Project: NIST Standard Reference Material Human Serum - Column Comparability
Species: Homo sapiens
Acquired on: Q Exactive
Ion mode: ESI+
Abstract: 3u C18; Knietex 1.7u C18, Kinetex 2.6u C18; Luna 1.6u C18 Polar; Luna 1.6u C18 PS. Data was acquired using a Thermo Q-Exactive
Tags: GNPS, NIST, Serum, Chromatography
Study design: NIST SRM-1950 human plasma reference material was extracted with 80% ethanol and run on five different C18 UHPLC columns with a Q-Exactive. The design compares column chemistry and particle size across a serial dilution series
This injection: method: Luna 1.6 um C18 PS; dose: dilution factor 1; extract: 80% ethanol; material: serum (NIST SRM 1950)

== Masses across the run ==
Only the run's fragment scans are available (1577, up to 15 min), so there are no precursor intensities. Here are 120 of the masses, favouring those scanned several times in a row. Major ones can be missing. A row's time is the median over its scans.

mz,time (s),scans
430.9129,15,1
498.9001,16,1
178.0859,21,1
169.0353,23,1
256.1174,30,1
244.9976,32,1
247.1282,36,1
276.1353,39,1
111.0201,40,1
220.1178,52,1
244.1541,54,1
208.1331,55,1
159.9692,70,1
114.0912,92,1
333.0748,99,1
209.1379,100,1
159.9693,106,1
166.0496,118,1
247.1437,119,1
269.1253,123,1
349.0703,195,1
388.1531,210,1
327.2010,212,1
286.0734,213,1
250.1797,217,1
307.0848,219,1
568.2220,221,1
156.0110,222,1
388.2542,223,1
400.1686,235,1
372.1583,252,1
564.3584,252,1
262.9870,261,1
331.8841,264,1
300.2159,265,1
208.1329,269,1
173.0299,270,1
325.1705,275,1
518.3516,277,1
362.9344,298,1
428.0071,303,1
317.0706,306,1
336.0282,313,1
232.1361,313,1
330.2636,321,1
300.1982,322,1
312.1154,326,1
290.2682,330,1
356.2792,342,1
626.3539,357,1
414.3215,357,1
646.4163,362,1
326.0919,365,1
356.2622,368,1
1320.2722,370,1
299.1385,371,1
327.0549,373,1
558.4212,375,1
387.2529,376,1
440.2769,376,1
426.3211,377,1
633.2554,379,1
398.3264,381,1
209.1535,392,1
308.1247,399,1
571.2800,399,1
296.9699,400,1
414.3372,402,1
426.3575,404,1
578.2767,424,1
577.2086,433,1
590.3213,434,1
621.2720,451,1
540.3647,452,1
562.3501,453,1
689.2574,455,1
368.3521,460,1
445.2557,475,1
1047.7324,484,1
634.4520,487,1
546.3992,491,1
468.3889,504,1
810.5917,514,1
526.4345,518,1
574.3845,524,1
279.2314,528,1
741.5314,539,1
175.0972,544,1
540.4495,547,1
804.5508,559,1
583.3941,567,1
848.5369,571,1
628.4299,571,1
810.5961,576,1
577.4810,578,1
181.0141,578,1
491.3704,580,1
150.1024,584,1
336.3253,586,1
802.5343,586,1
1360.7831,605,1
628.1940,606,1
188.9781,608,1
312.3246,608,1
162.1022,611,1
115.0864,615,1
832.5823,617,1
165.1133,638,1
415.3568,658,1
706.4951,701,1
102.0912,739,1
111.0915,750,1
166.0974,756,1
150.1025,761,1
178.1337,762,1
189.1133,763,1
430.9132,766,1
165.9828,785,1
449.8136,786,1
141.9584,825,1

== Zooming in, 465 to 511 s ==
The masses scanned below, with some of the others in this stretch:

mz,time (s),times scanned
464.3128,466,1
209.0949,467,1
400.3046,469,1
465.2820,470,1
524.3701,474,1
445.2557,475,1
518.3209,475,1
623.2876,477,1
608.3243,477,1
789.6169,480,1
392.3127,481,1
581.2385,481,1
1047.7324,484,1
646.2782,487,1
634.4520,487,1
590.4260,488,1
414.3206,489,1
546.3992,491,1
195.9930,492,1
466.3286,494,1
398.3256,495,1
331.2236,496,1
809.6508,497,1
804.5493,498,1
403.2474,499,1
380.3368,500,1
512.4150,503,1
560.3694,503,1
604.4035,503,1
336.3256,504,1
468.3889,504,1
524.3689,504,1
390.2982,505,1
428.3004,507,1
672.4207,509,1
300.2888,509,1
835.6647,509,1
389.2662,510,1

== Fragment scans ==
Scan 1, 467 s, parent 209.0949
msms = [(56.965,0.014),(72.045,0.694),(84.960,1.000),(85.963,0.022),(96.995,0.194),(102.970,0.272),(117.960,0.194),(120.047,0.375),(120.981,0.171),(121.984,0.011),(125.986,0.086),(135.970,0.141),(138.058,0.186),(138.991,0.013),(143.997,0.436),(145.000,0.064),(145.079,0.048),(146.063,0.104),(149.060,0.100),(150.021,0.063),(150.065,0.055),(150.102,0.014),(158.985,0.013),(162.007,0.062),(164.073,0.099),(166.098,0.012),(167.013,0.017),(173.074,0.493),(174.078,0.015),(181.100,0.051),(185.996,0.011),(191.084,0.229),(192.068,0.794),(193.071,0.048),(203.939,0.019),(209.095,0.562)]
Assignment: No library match. No formula scored well. Precursor loses NH3 to 192.068, H2O to 191.084, 2 H2O to 173.074. Low-mass fragments fit 72.045 C3H6NO+.

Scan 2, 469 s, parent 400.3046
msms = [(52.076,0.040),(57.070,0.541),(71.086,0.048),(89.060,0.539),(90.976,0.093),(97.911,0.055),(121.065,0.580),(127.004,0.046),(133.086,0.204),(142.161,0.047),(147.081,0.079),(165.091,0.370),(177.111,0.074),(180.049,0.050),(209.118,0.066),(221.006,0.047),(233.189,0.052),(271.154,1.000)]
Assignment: [M+NH4]+ of C22H38O5; best candidate, uncertain: Triton X-45(n=4), CC(C)(C)CC(C)(C)c1ccc(OCCOCCOCCOCCO)cc1. (p = 0.57).
Candidates for C22H38O5 [M+NH4]+, with the chance of each:
  Triton X-45(n=4), CC(C)(C)CC(C)(C)c1ccc(OCCOCCOCCOCCO)cc1, p=57%
  something else, p=43%
Peak assignments:
  271.154: C14H23O5+
  165.091: C10H13O2+
  147.081: C10H11O+
  121.065: C8H9O+
  71.086: C5H11+
  57.070: C4H9+

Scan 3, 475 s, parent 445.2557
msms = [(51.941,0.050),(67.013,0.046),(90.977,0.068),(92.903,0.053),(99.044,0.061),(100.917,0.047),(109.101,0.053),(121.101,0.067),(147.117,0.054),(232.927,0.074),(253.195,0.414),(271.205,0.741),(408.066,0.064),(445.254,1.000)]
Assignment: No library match. Ranked ion formulas (unconfirmed): C26H37O6+, score 0.10; C24H38NaO6+, score 0.09. Low-mass fragments fit 147.117 C11H15+, 121.101 C9H13+, 109.101 C8H13+, 99.044 C5H7O2+.

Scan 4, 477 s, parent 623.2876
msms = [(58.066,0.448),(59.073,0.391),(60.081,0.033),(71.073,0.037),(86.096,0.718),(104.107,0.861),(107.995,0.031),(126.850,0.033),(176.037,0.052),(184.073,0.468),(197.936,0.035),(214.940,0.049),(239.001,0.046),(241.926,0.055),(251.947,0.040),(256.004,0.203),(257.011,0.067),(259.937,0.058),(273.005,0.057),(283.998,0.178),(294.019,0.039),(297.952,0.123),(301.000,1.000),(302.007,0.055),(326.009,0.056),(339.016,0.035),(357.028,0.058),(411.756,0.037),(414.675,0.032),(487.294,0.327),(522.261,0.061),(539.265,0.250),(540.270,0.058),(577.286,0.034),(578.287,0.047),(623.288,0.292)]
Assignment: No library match. No formula scored well. Low-mass fragments fit 104.107 C5H14NO+, 86.096 C5H12N+, 58.066 C3H8N+. Possible markers: 104.107 (choline).

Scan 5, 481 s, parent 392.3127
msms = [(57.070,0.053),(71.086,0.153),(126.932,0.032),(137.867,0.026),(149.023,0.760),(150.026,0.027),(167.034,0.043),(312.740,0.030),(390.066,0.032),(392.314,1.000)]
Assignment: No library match. No formula scored well. Low-mass fragments fit 71.086 C5H11+, 57.070 C4H9+.

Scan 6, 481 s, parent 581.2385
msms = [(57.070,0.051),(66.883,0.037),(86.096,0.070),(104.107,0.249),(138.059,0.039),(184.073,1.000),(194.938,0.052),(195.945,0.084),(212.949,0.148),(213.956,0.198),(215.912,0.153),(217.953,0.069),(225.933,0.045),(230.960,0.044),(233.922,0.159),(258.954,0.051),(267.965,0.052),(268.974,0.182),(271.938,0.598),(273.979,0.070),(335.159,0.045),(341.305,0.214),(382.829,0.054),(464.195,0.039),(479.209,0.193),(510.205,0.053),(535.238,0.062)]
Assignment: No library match. No formula scored well. Low-mass fragments fit 104.107 C5H14NO+, 86.096 C5H12N+, 57.070 C4H9+. Possible markers: 104.107 (choline).

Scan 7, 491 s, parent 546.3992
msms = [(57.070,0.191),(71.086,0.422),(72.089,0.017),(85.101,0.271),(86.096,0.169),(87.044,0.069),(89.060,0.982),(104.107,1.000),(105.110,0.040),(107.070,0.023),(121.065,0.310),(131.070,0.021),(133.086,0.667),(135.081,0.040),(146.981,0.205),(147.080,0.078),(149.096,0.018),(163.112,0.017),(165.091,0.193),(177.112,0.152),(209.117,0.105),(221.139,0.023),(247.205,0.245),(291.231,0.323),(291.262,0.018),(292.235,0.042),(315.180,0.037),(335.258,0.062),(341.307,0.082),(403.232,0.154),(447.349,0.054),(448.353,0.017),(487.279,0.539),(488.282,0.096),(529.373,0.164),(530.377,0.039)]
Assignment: Best ion formula, uncertain: C29H56NO8+. (p = 0.76).
Peak assignments:
  529.373: C29H53O8+
  447.349: C28H47O4+
  403.232: C20H35O8+
  291.231: C19H31O2+
  247.205: C17H27O+
  209.117: C12H17O3+
  165.091: C10H13O2+
  147.080: C10H11O+
  121.065: C8H9O+
  87.044: C4H7O2+
  85.101: C6H13+
  71.086: C5H11+
  57.070: C4H9+

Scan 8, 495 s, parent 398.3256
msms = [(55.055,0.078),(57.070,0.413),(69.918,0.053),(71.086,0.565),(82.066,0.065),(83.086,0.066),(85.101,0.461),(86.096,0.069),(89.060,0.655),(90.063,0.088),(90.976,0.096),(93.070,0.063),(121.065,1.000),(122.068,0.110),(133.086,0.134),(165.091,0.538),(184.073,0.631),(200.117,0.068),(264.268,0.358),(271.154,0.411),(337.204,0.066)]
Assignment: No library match. No formula scored well. Low-mass fragments fit 165.091 C10H13O2+, 133.086 C6H13O3+, 121.065 C8H9O+, 93.070 C7H9+, 89.060 C4H9O2+, 86.096 C5H12N+, 85.101 C6H13+, 83.086 C6H11+, 82.066 C5H8N+, 71.086 C5H11+, 57.070 C4H9+, 55.055 C4H7+. Possible markers: 89.060 (polyethylene glycol unit).

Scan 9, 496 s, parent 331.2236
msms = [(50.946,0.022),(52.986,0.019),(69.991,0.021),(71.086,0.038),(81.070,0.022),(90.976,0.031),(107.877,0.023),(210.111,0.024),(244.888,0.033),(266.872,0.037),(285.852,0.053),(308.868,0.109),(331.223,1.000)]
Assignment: Best ion formula, uncertain: C19H32NaO3+. This ion alone may not settle the call.

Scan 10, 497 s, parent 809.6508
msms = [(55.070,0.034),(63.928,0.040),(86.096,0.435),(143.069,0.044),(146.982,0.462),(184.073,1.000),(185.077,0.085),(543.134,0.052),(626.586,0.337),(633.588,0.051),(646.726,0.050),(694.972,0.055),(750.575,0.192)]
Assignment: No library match. No formula scored well. Precursor loses C3H9N to 750.575. Low-mass fragments fit 86.096 C5H12N+.

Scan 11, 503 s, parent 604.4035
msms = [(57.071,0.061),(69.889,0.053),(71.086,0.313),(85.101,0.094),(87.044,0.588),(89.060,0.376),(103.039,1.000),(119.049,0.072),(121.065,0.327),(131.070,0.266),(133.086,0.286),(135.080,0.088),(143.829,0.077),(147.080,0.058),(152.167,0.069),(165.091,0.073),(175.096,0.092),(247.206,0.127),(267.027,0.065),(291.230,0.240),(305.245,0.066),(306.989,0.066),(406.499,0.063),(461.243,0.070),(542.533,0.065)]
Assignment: Tentatively CCCCCCCCCc1ccc(OCCOCCOCCOCCOCCOCCOCCOCC(=O)O)cc1 or a related isomer (C31H54O10, [M+NH4]+). (p = 0.52). Class: Phenol ethers.
Candidates for C31H54O10 [M+NH4]+, with the chance of each:
  CCCCCCCCCc1ccc(OCCOCCOCCOCCOCCOCCOCCOCC(=O)O)cc1, p=24%
  CCC(C)CCC(CC)c1ccc(OCCOCCOCCOCCOCCOCCOCCOCC(=O)O)cc1, p=5%
  CCCCCCC(C)(C)c1ccc(OCCOCCOCCOCCOCCOCCOCCOCC(=O)O)cc1 (in silico), p=3%
  something else, p=68%
Peak assignments:
  291.230: C19H31O2+
  247.206: C17H27O+
  175.096: C8H15O4+
  165.091: C10H13O2+
  147.080: C10H11O+
  135.080: C9H11O+
  133.086: C6H13O3+
  131.070: C6H11O3+
  121.065: C8H9O+
  119.049: C8H7O+
  103.039: C4H7O3+
  89.060: C4H9O2+
  87.044: C4H7O2+
  85.101: C6H13+
  71.086: C5H11+
  57.071: C4H9+

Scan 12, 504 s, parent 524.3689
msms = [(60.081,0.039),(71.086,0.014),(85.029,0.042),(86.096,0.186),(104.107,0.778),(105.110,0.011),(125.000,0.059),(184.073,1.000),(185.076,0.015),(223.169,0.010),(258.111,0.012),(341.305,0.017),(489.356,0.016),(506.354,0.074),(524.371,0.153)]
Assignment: lysophosphatidylcholine; LPC 18:0; C26H54NO7P; [M+H]+.
Peak assignments:
  524.371: precursor
  184.073: C5H15NO4P+
  125.000: C2H6O4P+
  104.107: C5H14NO+
  86.096: C5H12N+
  85.029: C4H5O2+

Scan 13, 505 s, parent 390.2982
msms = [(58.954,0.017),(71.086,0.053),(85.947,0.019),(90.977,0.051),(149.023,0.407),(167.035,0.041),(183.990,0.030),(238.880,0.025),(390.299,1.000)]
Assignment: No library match. Ranked ion formulas (unconfirmed): C24H40NO3+, score 0.21. Low-mass fragments fit 71.086 C5H11+.

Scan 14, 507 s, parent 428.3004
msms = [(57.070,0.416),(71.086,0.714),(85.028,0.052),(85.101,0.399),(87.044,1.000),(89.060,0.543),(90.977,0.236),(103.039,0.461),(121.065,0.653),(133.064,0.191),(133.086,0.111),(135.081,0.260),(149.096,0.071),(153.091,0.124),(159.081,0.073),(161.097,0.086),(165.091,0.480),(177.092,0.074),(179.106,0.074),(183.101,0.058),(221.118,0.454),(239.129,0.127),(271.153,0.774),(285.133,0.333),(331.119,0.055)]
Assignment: Tentatively 2-[2-[2-[2-(4-nonylphenoxy)ethoxy]ethoxy]ethoxy]acetic acid, CCCCCCCCCc1ccc(OCCOCCOCCOCC(=O)O)cc1 or a related isomer (C23H38O6, [M+NH4]+). (p = 0.51).
Candidates for C23H38O6 [M+NH4]+, with the chance of each:
  2-[2-[2-[2-(4-nonylphenoxy)ethoxy]ethoxy]ethoxy]acetic acid, CCCCCCCCCc1ccc(OCCOCCOCCOCC(=O)O)cc1, p=26%
  something else, p=74%
Peak assignments:
  285.133: C14H21O6+
  271.153: C14H23O5+
  239.129: C13H19O4+
  221.118: C13H17O3+
  183.101: C10H15O3+
  179.106: C11H15O2+
  177.092: C11H13O2+
  165.091: C10H13O2+
  159.081: C11H11O+
  153.091: C9H13O2+
  149.096: C10H13O+
  135.081: C9H11O+
  133.064: C9H9O+
  121.065: C8H9O+
  103.039: C4H7O3+
  87.044: C4H7O2+
  85.101: C6H13+
  85.028: C4H5O2+
  71.086: C5H11+
  57.070: C4H9+

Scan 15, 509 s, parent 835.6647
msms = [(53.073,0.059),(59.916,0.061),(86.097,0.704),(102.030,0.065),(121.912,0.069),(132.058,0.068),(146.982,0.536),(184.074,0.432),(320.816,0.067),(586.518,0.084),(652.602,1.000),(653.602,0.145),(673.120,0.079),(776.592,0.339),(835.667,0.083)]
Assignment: [M+Na]+ of SM 42:2;O2, C47H93N2O6P. (p = 0.92).
Peak assignments:
  835.667: precursor
  776.592: C44H84NNaO6P+
  146.982: C2H5NaO4P+
  86.097: C5H12N+

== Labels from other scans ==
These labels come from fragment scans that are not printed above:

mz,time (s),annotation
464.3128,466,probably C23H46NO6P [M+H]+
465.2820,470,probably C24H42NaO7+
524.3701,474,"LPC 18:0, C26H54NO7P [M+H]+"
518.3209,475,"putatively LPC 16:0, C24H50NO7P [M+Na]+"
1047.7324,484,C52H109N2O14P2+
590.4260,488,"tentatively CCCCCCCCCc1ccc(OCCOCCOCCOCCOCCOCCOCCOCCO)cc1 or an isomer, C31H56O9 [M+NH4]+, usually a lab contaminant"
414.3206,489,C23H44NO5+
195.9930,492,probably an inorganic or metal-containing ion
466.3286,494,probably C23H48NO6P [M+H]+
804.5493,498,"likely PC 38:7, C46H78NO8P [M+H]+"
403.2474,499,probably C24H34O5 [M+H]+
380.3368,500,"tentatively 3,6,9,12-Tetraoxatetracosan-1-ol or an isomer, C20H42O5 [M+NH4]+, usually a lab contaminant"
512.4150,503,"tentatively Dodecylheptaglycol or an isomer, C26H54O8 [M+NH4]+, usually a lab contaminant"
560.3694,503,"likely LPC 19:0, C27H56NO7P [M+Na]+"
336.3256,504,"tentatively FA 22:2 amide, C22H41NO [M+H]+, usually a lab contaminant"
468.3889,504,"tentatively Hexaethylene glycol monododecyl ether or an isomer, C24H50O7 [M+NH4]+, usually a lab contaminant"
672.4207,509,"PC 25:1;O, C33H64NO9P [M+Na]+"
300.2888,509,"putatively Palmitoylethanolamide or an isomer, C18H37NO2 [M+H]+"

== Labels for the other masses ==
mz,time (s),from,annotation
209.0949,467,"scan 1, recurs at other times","no label (perhaps background, or a peak's tail)"
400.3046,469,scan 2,"tentatively Triton X-45(n=4), C22H38O5 [M+NH4]+, usually a lab contaminant"
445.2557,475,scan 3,no label
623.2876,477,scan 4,no label
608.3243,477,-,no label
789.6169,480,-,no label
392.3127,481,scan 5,no label
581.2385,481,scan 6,no label
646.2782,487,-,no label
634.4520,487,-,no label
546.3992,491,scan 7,tentatively C29H56NO8+
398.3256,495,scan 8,no label
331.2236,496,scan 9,tentatively C19H32NaO3+
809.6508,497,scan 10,no label
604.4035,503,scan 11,"tentatively CCCCCCCCCc1ccc(OCCOCCOCCOCCOCCOCCOCCOCC(=O)O)cc1 or an isomer, C31H54O10 [M+NH4]+, usually a lab contaminant"
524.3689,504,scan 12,"LPC 18:0, C26H54NO7P [M+H]+"
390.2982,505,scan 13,no label
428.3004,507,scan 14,"tentatively 2-[2-[2-[2-(4-nonylphenoxy)ethoxy]ethoxy]ethoxy]acetic acid or an isomer, C23H38O6 [M+NH4]+, usually a lab contaminant"
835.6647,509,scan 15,"SM 42:2;O2, C47H93N2O6P [M+Na]+"
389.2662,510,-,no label